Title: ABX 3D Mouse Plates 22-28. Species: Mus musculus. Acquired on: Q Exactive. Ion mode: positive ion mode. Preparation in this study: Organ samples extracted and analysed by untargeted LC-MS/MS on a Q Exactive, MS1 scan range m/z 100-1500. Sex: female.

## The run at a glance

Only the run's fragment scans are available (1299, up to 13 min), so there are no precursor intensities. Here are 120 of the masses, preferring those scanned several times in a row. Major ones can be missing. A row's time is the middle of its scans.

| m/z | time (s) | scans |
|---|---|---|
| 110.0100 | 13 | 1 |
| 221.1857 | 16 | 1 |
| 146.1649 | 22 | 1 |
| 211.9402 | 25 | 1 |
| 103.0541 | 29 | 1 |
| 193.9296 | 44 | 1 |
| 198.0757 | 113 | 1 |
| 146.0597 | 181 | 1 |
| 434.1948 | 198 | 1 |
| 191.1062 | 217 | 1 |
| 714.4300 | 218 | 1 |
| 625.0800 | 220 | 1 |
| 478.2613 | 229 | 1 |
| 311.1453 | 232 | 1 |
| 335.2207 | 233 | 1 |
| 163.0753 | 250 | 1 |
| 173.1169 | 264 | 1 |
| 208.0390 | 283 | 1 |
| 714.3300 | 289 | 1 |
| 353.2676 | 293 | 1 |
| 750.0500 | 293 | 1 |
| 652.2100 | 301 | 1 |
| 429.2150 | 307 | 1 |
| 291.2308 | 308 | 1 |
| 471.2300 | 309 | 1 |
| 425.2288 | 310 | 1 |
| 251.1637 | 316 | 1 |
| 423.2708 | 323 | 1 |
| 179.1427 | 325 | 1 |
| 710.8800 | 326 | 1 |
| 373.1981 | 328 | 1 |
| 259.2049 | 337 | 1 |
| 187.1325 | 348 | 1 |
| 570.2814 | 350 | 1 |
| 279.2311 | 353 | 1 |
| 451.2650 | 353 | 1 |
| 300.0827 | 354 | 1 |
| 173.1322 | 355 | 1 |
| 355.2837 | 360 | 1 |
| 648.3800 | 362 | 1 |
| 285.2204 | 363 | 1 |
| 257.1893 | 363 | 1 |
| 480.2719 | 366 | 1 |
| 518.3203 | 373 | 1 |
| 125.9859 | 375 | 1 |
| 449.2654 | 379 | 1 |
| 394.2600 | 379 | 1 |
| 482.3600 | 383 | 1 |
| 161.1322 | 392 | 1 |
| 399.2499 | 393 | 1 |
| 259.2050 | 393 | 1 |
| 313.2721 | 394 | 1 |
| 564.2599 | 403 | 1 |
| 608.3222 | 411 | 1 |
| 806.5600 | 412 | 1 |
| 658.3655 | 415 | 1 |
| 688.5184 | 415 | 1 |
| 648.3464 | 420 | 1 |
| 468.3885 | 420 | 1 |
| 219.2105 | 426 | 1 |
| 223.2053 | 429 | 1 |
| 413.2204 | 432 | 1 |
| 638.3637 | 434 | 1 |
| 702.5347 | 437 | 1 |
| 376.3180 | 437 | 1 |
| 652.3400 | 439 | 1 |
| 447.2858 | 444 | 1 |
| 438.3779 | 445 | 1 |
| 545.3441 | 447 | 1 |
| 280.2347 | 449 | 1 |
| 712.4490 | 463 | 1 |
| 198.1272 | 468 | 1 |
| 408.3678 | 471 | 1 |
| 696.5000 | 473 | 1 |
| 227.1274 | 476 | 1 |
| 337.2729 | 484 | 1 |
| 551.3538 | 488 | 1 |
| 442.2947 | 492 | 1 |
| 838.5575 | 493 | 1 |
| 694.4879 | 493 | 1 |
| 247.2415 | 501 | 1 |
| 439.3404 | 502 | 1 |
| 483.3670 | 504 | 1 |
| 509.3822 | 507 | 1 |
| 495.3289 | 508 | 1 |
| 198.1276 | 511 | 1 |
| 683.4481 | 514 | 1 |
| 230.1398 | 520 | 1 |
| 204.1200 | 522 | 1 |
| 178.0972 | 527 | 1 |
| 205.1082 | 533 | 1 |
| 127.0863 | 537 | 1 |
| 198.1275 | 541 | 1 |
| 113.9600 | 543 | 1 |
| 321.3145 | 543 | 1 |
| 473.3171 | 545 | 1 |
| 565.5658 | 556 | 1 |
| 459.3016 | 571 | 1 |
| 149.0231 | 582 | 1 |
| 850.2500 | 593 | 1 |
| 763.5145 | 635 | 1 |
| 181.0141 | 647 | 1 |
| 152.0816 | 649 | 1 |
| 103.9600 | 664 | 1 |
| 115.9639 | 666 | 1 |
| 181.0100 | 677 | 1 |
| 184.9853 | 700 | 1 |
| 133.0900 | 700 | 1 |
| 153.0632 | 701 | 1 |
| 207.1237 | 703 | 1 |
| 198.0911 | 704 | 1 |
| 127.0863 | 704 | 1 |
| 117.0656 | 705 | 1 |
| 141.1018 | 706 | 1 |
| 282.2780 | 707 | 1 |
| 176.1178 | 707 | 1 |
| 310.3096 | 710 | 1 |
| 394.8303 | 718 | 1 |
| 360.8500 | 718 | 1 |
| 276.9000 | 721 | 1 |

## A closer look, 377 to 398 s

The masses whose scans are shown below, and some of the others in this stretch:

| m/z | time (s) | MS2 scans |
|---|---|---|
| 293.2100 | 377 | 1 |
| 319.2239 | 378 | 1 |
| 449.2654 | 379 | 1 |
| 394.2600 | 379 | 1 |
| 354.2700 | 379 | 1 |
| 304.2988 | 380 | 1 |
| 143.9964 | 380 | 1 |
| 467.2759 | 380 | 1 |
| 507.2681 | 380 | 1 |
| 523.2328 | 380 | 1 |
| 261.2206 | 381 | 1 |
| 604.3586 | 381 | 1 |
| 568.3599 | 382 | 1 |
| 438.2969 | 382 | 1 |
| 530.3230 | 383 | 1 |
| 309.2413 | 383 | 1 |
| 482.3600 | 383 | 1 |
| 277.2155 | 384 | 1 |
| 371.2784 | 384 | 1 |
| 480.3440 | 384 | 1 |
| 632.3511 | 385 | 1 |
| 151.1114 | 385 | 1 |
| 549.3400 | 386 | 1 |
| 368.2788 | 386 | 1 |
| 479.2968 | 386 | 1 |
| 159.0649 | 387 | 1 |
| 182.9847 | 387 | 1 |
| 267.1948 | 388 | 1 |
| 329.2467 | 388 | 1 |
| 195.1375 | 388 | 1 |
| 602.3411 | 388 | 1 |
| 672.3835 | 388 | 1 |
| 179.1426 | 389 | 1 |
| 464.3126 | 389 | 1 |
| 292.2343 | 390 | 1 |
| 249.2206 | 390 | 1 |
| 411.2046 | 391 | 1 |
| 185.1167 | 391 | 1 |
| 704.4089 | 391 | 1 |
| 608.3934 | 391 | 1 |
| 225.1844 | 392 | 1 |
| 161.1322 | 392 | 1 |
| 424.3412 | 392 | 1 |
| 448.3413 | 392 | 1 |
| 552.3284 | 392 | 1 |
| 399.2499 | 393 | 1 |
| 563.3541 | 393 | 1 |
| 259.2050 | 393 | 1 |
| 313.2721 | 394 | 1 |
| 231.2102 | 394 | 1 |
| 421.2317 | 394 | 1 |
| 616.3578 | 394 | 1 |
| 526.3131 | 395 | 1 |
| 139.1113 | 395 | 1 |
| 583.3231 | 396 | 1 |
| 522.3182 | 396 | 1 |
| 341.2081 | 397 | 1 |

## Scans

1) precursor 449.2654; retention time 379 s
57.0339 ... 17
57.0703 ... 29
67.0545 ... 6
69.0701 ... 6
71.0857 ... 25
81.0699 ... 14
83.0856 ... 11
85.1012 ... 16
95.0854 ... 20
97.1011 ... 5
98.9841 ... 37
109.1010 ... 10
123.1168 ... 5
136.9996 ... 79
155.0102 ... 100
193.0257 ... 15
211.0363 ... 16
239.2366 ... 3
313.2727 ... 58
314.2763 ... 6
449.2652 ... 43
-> The ion is C24H42KO5+. This ion alone may not settle the call.
Annotated peaks:
- m/z 57.0339 C3H5O+
- m/z 57.0703 C4H9+
- m/z 67.0545 C5H7+
- m/z 69.0701 C5H9+
- m/z 71.0857 C5H11+
- m/z 81.0699 C6H9+
- m/z 83.0856 C6H11+
- m/z 85.1012 C6H13+
- m/z 95.0854 C7H11+
- m/z 97.1011 C7H13+
- m/z 98.9841 C2H4KO2+
- m/z 109.1010 C8H13+
- m/z 123.1168 C9H15+
- m/z 136.9996 C5H6KO2+
- m/z 155.0102 C5H8KO3+
- m/z 193.0257 C8H10KO3+
- m/z 211.0363 C8H12KO4+
- m/z 313.2727 C19H37O3+
- m/z 449.2652 C24H42KO5+ (precursor)

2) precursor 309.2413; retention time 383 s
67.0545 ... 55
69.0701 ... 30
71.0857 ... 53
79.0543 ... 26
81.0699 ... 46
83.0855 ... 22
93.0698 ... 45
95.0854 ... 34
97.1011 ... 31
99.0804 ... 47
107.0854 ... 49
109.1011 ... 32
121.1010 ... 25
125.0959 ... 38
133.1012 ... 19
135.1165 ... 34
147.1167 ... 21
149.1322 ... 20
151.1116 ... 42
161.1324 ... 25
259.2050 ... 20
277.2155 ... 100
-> Tentatively the lipid FA 18:3;O methyl ester (C19H32O3, [M+H]+).
Annotated peaks:
- m/z 67.0545 C5H7+
- m/z 69.0701 C5H9+
- m/z 71.0857 C5H11+
- m/z 79.0543 C6H7+
- m/z 81.0699 C6H9+
- m/z 83.0855 C6H11+
- m/z 93.0698 C7H9+
- m/z 95.0854 C7H11+
- m/z 97.1011 C7H13+
- m/z 99.0804 C6H11O+
- m/z 107.0854 C8H11+
- m/z 109.1011 C8H13+
- m/z 121.1010 C9H13+
- m/z 125.0959 C8H13O+
- m/z 133.1012 C10H13+
- m/z 135.1165 C10H15+
- m/z 147.1167 C11H15+
- m/z 149.1322 C11H17+
- m/z 151.1116 C10H15O+
- m/z 161.1324 C12H17+
- m/z 259.2050 C18H27O+
- m/z 277.2155 C18H29O2+

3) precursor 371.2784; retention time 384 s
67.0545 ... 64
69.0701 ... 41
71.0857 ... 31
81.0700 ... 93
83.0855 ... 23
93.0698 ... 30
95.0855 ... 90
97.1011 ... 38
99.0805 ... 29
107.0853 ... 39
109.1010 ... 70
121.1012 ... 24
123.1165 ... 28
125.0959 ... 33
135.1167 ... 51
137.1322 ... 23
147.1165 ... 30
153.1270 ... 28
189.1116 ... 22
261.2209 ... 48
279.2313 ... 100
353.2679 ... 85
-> Likely formula C21H38O5 ([M+H]+, ion C21H39O5+).
Annotated peaks:
- m/z 67.0545 C5H7+
- m/z 69.0701 C5H9+
- m/z 71.0857 C5H11+
- m/z 81.0700 C6H9+
- m/z 83.0855 C6H11+
- m/z 93.0698 C7H9+
- m/z 95.0855 C7H11+
- m/z 97.1011 C7H13+
- m/z 99.0805 C6H11O+
- m/z 107.0853 C8H11+
- m/z 109.1010 C8H13+
- m/z 121.1012 C9H13+
- m/z 123.1165 C9H15+
- m/z 125.0959 C8H13O+
- m/z 135.1167 C10H15+
- m/z 137.1322 C10H17+
- m/z 147.1165 C11H15+
- m/z 153.1270 C10H17O+
- m/z 189.1116 C9H17O4+
- m/z 261.2209 C18H29O+
- m/z 279.2313 C18H31O2+
- m/z 353.2679 C21H37O4+

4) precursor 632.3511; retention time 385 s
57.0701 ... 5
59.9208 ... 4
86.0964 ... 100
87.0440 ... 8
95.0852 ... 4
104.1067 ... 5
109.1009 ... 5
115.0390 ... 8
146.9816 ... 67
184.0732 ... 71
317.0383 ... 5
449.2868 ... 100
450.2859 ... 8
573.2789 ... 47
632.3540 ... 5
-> Ion formula probably C29H56NNaO10P+. This ion alone may not settle the call.
Annotated peaks:
- m/z 57.0701 C4H9+
- m/z 86.0964 C5H12N+
- m/z 87.0440 C4H7O2+
- m/z 95.0852 C7H11+
- m/z 104.1067 C5H14NO+
- m/z 109.1009 C8H13+
- m/z 115.0390 C5H7O3+
- m/z 146.9816 C2H5NaO4P+
- m/z 449.2868 C24H42NaO6+
- m/z 573.2789 C26H47NaO10P+
- m/z 632.3540 C29H56NNaO10P+ (precursor)

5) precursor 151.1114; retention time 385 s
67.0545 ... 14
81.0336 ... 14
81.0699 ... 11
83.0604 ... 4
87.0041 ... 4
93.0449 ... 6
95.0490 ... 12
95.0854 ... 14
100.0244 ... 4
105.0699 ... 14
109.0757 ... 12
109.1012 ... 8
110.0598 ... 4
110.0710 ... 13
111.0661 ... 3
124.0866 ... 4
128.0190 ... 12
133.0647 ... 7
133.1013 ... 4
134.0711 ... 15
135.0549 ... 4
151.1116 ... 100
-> Ion formula probably C10H15O+.

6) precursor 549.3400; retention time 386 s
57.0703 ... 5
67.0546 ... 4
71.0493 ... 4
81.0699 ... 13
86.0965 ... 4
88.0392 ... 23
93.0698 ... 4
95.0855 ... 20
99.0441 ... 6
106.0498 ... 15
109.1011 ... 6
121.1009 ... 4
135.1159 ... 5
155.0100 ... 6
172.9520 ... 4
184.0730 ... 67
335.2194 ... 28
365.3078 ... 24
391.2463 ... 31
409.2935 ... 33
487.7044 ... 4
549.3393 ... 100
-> By mass alone: 121.1009 C9H13+, 109.1011 C8H13+, 106.0498 C3H8NO3+, 99.0441 C5H7O2+, 95.0855 C7H11+, 93.0698 C7H9+, 88.0392 C3H6NO2+, 86.0965 C5H12N+, 81.0699 C6H9+, 71.0493 C4H7O+, 67.0546 C5H7+, 57.0703 C4H9+.

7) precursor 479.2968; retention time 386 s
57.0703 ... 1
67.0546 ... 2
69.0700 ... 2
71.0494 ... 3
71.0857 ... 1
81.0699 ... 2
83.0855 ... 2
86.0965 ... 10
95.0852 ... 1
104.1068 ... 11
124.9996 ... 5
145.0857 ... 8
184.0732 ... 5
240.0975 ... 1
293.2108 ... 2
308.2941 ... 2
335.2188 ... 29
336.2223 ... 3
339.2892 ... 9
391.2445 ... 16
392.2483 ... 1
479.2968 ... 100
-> By mass alone: 145.0857 C7H13O3+, 104.1068 C5H14NO+, 86.0965 C5H12N+, 83.0855 C6H11+, 81.0699 C6H9+, 71.0494 C4H7O+, 69.0700 C5H9+, 67.0546 C5H7+. Possible markers: 104.1068 (choline).

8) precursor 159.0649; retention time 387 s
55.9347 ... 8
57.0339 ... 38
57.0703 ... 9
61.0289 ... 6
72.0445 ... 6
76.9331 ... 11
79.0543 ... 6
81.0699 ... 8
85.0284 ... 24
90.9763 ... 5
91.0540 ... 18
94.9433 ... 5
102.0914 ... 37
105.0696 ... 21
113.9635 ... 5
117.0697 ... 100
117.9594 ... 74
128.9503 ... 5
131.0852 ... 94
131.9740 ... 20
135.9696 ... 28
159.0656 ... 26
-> Ion formula probably C7H11O4+. This scan alone may not settle the call.

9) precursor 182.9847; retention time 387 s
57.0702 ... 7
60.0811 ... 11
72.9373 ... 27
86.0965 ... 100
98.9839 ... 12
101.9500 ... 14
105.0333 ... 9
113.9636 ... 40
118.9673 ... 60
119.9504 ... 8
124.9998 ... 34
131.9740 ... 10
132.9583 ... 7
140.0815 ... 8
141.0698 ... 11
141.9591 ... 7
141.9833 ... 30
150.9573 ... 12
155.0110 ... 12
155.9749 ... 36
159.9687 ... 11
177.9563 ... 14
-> Reads as inorganic or metal-containing ion.

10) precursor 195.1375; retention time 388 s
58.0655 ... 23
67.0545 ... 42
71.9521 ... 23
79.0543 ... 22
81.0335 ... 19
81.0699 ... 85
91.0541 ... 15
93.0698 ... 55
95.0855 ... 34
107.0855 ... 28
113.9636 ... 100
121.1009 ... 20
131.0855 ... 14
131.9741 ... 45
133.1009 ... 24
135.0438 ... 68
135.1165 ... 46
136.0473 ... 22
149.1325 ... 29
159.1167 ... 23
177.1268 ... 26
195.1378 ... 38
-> The ion is C12H19O2+.
Annotated peaks:
- m/z 67.0545 C5H7+
- m/z 79.0543 C6H7+
- m/z 81.0335 C5H5O+
- m/z 81.0699 C6H9+
- m/z 91.0541 C7H7+
- m/z 93.0698 C7H9+
- m/z 95.0855 C7H11+
- m/z 107.0855 C8H11+
- m/z 121.1009 C9H13+
- m/z 131.0855 C10H11+
- m/z 133.1009 C10H13+
- m/z 135.1165 C10H15+
- m/z 149.1325 C11H17+
- m/z 159.1167 C12H15+
- m/z 177.1268 C12H17O+
- m/z 195.1378 C12H19O2+ (precursor)

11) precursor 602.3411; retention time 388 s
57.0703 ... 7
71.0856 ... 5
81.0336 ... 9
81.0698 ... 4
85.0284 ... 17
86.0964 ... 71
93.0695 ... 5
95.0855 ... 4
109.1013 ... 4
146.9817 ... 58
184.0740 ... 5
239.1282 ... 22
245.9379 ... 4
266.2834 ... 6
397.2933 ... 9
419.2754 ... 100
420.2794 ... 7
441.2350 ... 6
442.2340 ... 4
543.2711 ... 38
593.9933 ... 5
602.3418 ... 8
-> Tentatively the lipid PC 20:1;O (C28H54NO9P, [M+Na]+).
Annotated peaks:
- m/z 57.0703 C4H9+
- m/z 71.0856 C5H11+
- m/z 81.0336 C5H5O+
- m/z 81.0698 C6H9+
- m/z 85.0284 C4H5O2+
- m/z 86.0964 C5H12N+
- m/z 93.0695 C7H9+
- m/z 95.0855 C7H11+
- m/z 146.9817 C2H5NaO4P+
- m/z 239.1282 C13H19O4+
- m/z 266.2834 C18H36N+
- m/z 419.2754 C23H40NaO5+
- m/z 442.2340 C20H38NNaO6P+
- m/z 602.3418 C28H54NNaO9P+ (precursor)

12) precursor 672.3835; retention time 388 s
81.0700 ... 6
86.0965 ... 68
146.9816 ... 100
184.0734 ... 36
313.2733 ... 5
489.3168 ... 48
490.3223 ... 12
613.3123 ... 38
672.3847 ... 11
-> Probably PC 24:2;O2, C32H60NO10P, as [M+Na]+.
Annotated peaks:
- m/z 81.0700 C6H9+
- m/z 86.0965 C5H12N+
- m/z 146.9816 C2H5NaO4P+
- m/z 313.2733 C19H37O3+
- m/z 613.3123 C29H51NaO10P+
- m/z 672.3847 C32H60NNaO10P+ (precursor)

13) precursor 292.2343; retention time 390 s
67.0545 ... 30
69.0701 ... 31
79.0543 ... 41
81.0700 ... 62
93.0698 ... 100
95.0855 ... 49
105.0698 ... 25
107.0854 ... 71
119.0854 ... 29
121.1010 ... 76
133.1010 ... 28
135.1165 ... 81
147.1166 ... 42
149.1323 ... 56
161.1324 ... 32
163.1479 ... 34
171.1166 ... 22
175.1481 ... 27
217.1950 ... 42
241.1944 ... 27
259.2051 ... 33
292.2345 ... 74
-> The ion is C19H31O2+. What was isolated is the M+1 isotope of that ion.

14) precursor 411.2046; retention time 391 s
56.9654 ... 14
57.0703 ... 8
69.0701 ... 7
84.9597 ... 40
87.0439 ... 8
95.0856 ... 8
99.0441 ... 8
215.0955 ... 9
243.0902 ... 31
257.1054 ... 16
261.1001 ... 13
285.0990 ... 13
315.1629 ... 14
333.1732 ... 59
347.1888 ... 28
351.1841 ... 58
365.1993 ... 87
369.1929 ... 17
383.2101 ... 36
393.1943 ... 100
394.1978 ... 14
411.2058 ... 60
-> Neutral losses: H2O to 393.1943, CO to 383.2101, CH2O2 to 365.1993, C2H4O2 to 351.1841. By mass alone: 99.0441 C5H7O2+, 95.0856 C7H11+, 87.0439 C4H7O2+, 69.0701 C5H9+, 57.0703 C4H9+. Tentative formulas, best first: C18H35O8S+, score 0.10.

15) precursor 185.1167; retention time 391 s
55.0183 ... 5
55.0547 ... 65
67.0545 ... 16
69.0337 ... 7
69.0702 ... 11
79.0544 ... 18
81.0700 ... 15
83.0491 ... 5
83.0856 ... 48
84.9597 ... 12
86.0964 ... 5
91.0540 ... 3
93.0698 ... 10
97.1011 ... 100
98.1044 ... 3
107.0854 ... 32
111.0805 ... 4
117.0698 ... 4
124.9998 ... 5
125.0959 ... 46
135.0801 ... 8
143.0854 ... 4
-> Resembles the [M+H-H2O]+ spectrum of Azelaic acid (O=C(O)CCCCCCCC(=O)O, m/z 171.1016); the precursor differs by +CH2. Ion formula C10H17O3+. Probably one more CH2 (methylated form or homolog); the site is not known. Treat the relationship as a lead only.
Annotated peaks:
- m/z 55.0183 C3H3O+
- m/z 55.0547 C4H7+
- m/z 67.0545 C5H7+
- m/z 69.0337 C4H5O+
- m/z 69.0702 C5H9+
- m/z 79.0544 C6H7+
- m/z 81.0700 C6H9+
- m/z 83.0491 C5H7O+
- m/z 83.0856 C6H11+
- m/z 91.0540 C7H7+
- m/z 93.0698 C7H9+
- m/z 97.1011 C7H13+
- m/z 107.0854 C8H11+
- m/z 111.0805 C7H11O+
- m/z 125.0959 C8H13O+
- m/z 135.0801 C9H11O+

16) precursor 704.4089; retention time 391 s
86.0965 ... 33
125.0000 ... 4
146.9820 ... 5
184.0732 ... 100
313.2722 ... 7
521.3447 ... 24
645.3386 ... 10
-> Ion formula probably C33H64NNaO11P+.
Annotated peaks:
- m/z 86.0965 C5H12N+
- m/z 146.9820 C2H5NaO4P+
- m/z 521.3447 C28H50NaO7+
- m/z 645.3386 C30H55NaO11P+

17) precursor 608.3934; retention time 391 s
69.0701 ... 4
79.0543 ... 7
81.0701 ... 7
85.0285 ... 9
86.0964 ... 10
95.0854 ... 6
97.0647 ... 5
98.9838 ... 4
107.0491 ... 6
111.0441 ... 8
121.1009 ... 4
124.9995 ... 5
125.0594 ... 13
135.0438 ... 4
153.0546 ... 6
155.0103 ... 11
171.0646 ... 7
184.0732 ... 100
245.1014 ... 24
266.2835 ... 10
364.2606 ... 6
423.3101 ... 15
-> Tentatively the lipid PC 22:1;O (C30H58NO9P, [M+H]+). This scan alone may not settle the call.
Annotated peaks:
- m/z 69.0701 C5H9+
- m/z 79.0543 C6H7+
- m/z 81.0701 C6H9+
- m/z 85.0285 C4H5O2+
- m/z 86.0964 C5H12N+
- m/z 95.0854 C7H11+
- m/z 97.0647 C6H9O+
- m/z 107.0491 C7H7O+
- m/z 111.0441 C6H7O2+
- m/z 124.9995 C2H6O4P+
- m/z 125.0594 C7H9O2+
- m/z 135.0438 C8H7O2+
- m/z 153.0546 C8H9O3+
- m/z 155.0103 C3H8O5P+
- m/z 171.0646 C8H11O4+
- m/z 184.0732 C5H15NO4P+
- m/z 245.1014 C11H17O6+
- m/z 266.2835 C18H36N+
- m/z 364.2606 C18H39NO4P+
- m/z 423.3101 C25H43O5+

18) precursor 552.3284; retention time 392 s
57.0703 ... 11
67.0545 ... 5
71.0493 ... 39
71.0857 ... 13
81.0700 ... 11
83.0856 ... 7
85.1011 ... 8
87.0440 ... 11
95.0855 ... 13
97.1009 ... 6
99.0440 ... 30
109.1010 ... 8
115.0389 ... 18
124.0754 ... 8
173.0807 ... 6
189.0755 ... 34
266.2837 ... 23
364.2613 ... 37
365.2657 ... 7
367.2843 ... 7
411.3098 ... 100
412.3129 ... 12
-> Tentatively the lipid PE 21:1;O (C26H50NO9P, [M+H]+).
Annotated peaks:
- m/z 57.0703 C4H9+
- m/z 67.0545 C5H7+
- m/z 71.0493 C4H7O+
- m/z 71.0857 C5H11+
- m/z 81.0700 C6H9+
- m/z 83.0856 C6H11+
- m/z 85.1011 C6H13+
- m/z 87.0440 C4H7O2+
- m/z 95.0855 C7H11+
- m/z 97.1009 C7H13+
- m/z 99.0440 C5H7O2+
- m/z 109.1010 C8H13+
- m/z 115.0389 C5H7O3+
- m/z 124.0754 C7H10NO+
- m/z 173.0807 C8H13O4+
- m/z 189.0755 C8H13O5+
- m/z 266.2837 C18H36N+
- m/z 364.2613 C18H39NO4P+
- m/z 367.2843 C22H39O4+
- m/z 411.3098 C24H43O5+

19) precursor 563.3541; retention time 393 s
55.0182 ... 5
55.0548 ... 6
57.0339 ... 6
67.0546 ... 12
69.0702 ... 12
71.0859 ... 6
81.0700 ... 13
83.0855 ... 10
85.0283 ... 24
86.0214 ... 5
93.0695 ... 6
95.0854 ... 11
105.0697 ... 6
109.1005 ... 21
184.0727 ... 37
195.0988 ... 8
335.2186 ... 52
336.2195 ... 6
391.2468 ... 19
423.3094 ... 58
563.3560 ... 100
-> By mass alone: 109.1005 C8H13+, 105.0697 C8H9+, 95.0854 C7H11+, 93.0695 C7H9+, 85.0283 C4H5O2+, 83.0855 C6H11+, 81.0700 C6H9+, 71.0859 C5H11+, 69.0702 C5H9+, 67.0546 C5H7+, 57.0339 C3H5O+, 55.0548 C4H7+, 55.0182 C3H3O+. Tentative formulas, best first: C30H52NaO8+, score 0.21.

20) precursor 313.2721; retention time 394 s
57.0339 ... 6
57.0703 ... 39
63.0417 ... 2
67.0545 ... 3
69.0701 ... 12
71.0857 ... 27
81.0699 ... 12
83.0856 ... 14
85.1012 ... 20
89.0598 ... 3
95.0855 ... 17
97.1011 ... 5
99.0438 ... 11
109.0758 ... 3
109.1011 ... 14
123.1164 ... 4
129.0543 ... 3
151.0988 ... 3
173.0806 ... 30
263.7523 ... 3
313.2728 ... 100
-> Tentatively the lipid MG 16:0 (C19H38O4, [M+H-H2O]+).
Annotated peaks:
- m/z 57.0339 C3H5O+
- m/z 57.0703 C4H9+
- m/z 67.0545 C5H7+
- m/z 69.0701 C5H9+
- m/z 71.0857 C5H11+
- m/z 81.0699 C6H9+
- m/z 83.0856 C6H11+
- m/z 85.1012 C6H13+
- m/z 95.0855 C7H11+
- m/z 97.1011 C7H13+
- m/z 99.0438 C5H7O2+
- m/z 109.1011 C8H13+
- m/z 123.1164 C9H15+
- m/z 129.0543 C6H9O3+
- m/z 313.2728 C19H37O3+ (precursor)

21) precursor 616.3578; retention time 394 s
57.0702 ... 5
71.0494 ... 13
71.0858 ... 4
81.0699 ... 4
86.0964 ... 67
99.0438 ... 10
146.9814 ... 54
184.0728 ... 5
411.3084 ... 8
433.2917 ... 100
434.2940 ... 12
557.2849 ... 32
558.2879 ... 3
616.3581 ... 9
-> Tentatively the lipid PC 21:1;O (C29H56NO9P, [M+Na]+).
Annotated peaks:
- m/z 57.0702 C4H9+
- m/z 71.0494 C4H7O+
- m/z 86.0964 C5H12N+
- m/z 99.0438 C5H7O2+
- m/z 146.9814 C2H5NaO4P+
- m/z 411.3084 C22H44NaO5+
- m/z 433.2917 C24H42NaO5+
- m/z 557.2849 C26H47NaO9P+
- m/z 616.3581 C29H56NNaO9P+ (precursor)

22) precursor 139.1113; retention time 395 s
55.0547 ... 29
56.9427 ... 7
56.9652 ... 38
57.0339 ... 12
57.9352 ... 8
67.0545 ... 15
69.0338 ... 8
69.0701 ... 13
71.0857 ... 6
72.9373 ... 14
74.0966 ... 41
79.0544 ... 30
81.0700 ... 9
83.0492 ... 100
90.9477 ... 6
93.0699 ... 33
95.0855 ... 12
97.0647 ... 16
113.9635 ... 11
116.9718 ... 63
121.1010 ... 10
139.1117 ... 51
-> Likely formula C9H14O ([M+H]+, ion C9H15O+).
Candidates for C9H14O [M+H]+, with the chance of each:
- 2,4-Nonadienal, CCCCC=CC=CC=O, p=35%
- 7-methylocta-2,4-dienal, CC(C)CC=CC=CC=O, p=3%
- something else, p=62%
Annotated peaks:
- m/z 55.0547 C4H7+
- m/z 57.0339 C3H5O+
- m/z 67.0545 C5H7+
- m/z 69.0338 C4H5O+
- m/z 69.0701 C5H9+
- m/z 71.0857 C5H11+
- m/z 79.0544 C6H7+
- m/z 81.0700 C6H9+
- m/z 83.0492 C5H7O+
- m/z 93.0699 C7H9+
- m/z 95.0855 C7H11+
- m/z 97.0647 C6H9O+
- m/z 121.1010 C9H13+
- m/z 139.1117 C9H15O+ (precursor)

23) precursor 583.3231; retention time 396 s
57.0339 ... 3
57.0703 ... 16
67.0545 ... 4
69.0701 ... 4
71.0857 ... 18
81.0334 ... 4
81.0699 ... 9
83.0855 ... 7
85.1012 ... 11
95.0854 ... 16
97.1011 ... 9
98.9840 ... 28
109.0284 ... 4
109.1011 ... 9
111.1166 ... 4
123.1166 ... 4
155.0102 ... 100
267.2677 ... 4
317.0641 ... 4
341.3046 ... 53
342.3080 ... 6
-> Probably LPI 18:0, C27H53O12P, as [M+H-H2O]+.
Annotated peaks:
- m/z 57.0703 C4H9+
- m/z 67.0545 C5H7+
- m/z 69.0701 C5H9+
- m/z 71.0857 C5H11+
- m/z 81.0699 C6H9+
- m/z 83.0855 C6H11+
- m/z 85.1012 C6H13+
- m/z 95.0854 C7H11+
- m/z 97.1011 C7H13+
- m/z 98.9840 H4O4P+
- m/z 109.0284 C6H5O2+
- m/z 109.1011 C8H13+
- m/z 155.0102 C3H8O5P+
- m/z 267.2677 C18H35O+
- m/z 341.3046 C21H41O3+

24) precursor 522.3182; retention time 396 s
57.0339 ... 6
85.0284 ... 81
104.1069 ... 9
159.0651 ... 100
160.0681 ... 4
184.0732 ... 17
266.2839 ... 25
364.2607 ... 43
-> Tentatively the lipid PE O-20:2;O (C25H48NO8P, [M+H]+).
Annotated peaks:
- m/z 57.0339 C3H5O+
- m/z 85.0284 C4H5O2+
- m/z 104.1069 C5H14NO+
- m/z 159.0651 C7H11O4+
- m/z 184.0732 C5H15NO4P+
- m/z 266.2839 C18H36N+
- m/z 364.2607 C18H39NO4P+

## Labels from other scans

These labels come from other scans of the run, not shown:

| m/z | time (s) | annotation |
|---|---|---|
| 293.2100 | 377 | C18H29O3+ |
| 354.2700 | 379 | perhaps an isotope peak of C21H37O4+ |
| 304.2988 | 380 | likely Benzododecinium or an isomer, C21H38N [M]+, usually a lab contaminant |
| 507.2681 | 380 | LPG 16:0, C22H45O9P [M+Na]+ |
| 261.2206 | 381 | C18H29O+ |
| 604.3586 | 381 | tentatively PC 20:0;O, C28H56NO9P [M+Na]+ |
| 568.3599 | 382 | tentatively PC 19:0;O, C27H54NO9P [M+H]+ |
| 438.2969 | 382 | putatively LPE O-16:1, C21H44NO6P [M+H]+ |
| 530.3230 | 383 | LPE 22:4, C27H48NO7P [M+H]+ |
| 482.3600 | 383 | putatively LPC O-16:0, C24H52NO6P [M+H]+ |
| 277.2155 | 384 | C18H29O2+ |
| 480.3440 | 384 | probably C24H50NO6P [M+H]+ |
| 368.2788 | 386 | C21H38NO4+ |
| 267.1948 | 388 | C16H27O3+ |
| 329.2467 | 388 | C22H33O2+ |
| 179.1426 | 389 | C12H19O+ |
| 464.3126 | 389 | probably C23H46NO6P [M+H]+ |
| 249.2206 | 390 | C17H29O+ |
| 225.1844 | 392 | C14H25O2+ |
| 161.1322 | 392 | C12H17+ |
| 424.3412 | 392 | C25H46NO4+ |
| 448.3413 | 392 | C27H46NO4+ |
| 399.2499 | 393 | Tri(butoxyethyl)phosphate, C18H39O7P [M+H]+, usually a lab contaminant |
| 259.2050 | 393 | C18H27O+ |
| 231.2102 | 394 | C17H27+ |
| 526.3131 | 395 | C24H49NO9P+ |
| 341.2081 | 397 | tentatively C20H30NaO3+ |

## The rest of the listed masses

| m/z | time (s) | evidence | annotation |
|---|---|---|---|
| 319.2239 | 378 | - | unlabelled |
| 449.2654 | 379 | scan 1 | probably C24H42KO5+ |
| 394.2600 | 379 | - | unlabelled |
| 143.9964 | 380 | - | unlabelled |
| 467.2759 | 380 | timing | probably [M+H-H2O]+ of the molecule that gives 507.2681 (LPG 16:0) |
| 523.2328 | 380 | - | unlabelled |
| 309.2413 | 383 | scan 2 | tentatively FA 18:3;O methyl ester, C19H32O3 [M+H]+ |
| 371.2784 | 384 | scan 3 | probably C21H38O5 [M+H]+ |
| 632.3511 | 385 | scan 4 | tentatively C29H56NNaO10P+ |
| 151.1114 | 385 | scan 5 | tentatively C10H15O+ |
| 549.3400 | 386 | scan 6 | unlabelled |
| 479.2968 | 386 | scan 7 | unlabelled |
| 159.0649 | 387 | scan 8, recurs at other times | tentatively C7H11O4+ (perhaps background, or a peak's tail) |
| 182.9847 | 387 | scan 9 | probably an inorganic or metal-containing ion |
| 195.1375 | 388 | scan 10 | C12H19O2+ |
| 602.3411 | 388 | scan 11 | tentatively PC 20:1;O, C28H54NO9P [M+Na]+ |
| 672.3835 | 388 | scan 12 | likely PC 24:2;O2, C32H60NO10P [M+Na]+ |
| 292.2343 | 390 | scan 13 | perhaps an isotope peak of C19H31O2+ |
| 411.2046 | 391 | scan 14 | unlabelled |
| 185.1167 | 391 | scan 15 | C10H17O3+ |
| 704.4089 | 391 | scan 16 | tentatively C33H64NNaO11P+ |
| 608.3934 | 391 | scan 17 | tentatively PC 22:1;O, C30H58NO9P [M+H]+ |
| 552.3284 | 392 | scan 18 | tentatively PE 21:1;O, C26H50NO9P [M+H]+ |
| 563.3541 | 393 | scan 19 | unlabelled |
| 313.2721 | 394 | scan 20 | tentatively MG 16:0, C19H38O4 [M+H-H2O]+ |
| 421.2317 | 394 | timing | probably [M+Na]+ of the molecule that gives 399.2499 (Tri(butoxyethyl)phosphate), usually a lab contaminant |
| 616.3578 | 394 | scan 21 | tentatively PC 21:1;O, C29H56NO9P [M+Na]+ |
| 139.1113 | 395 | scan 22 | probably C9H14O [M+H]+ |
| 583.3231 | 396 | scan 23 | likely LPI 18:0, C27H53O12P [M+H-H2O]+ |
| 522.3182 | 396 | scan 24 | tentatively PE O-20:2;O, C25H48NO8P [M+H]+ |

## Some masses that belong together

- At 380 s, 2 masses probably come from one molecule, LPG 16:0 (C22H45O9P): 507.2681 [M+Na]+ and 467.2759 [M+H-H2O]+.
- At 393 s, 2 masses probably come from one molecule, Tri(butoxyethyl)phosphate (C18H39O7P), usually a lab contaminant: 399.2499 [M+H]+ and 421.2317 [M+Na]+.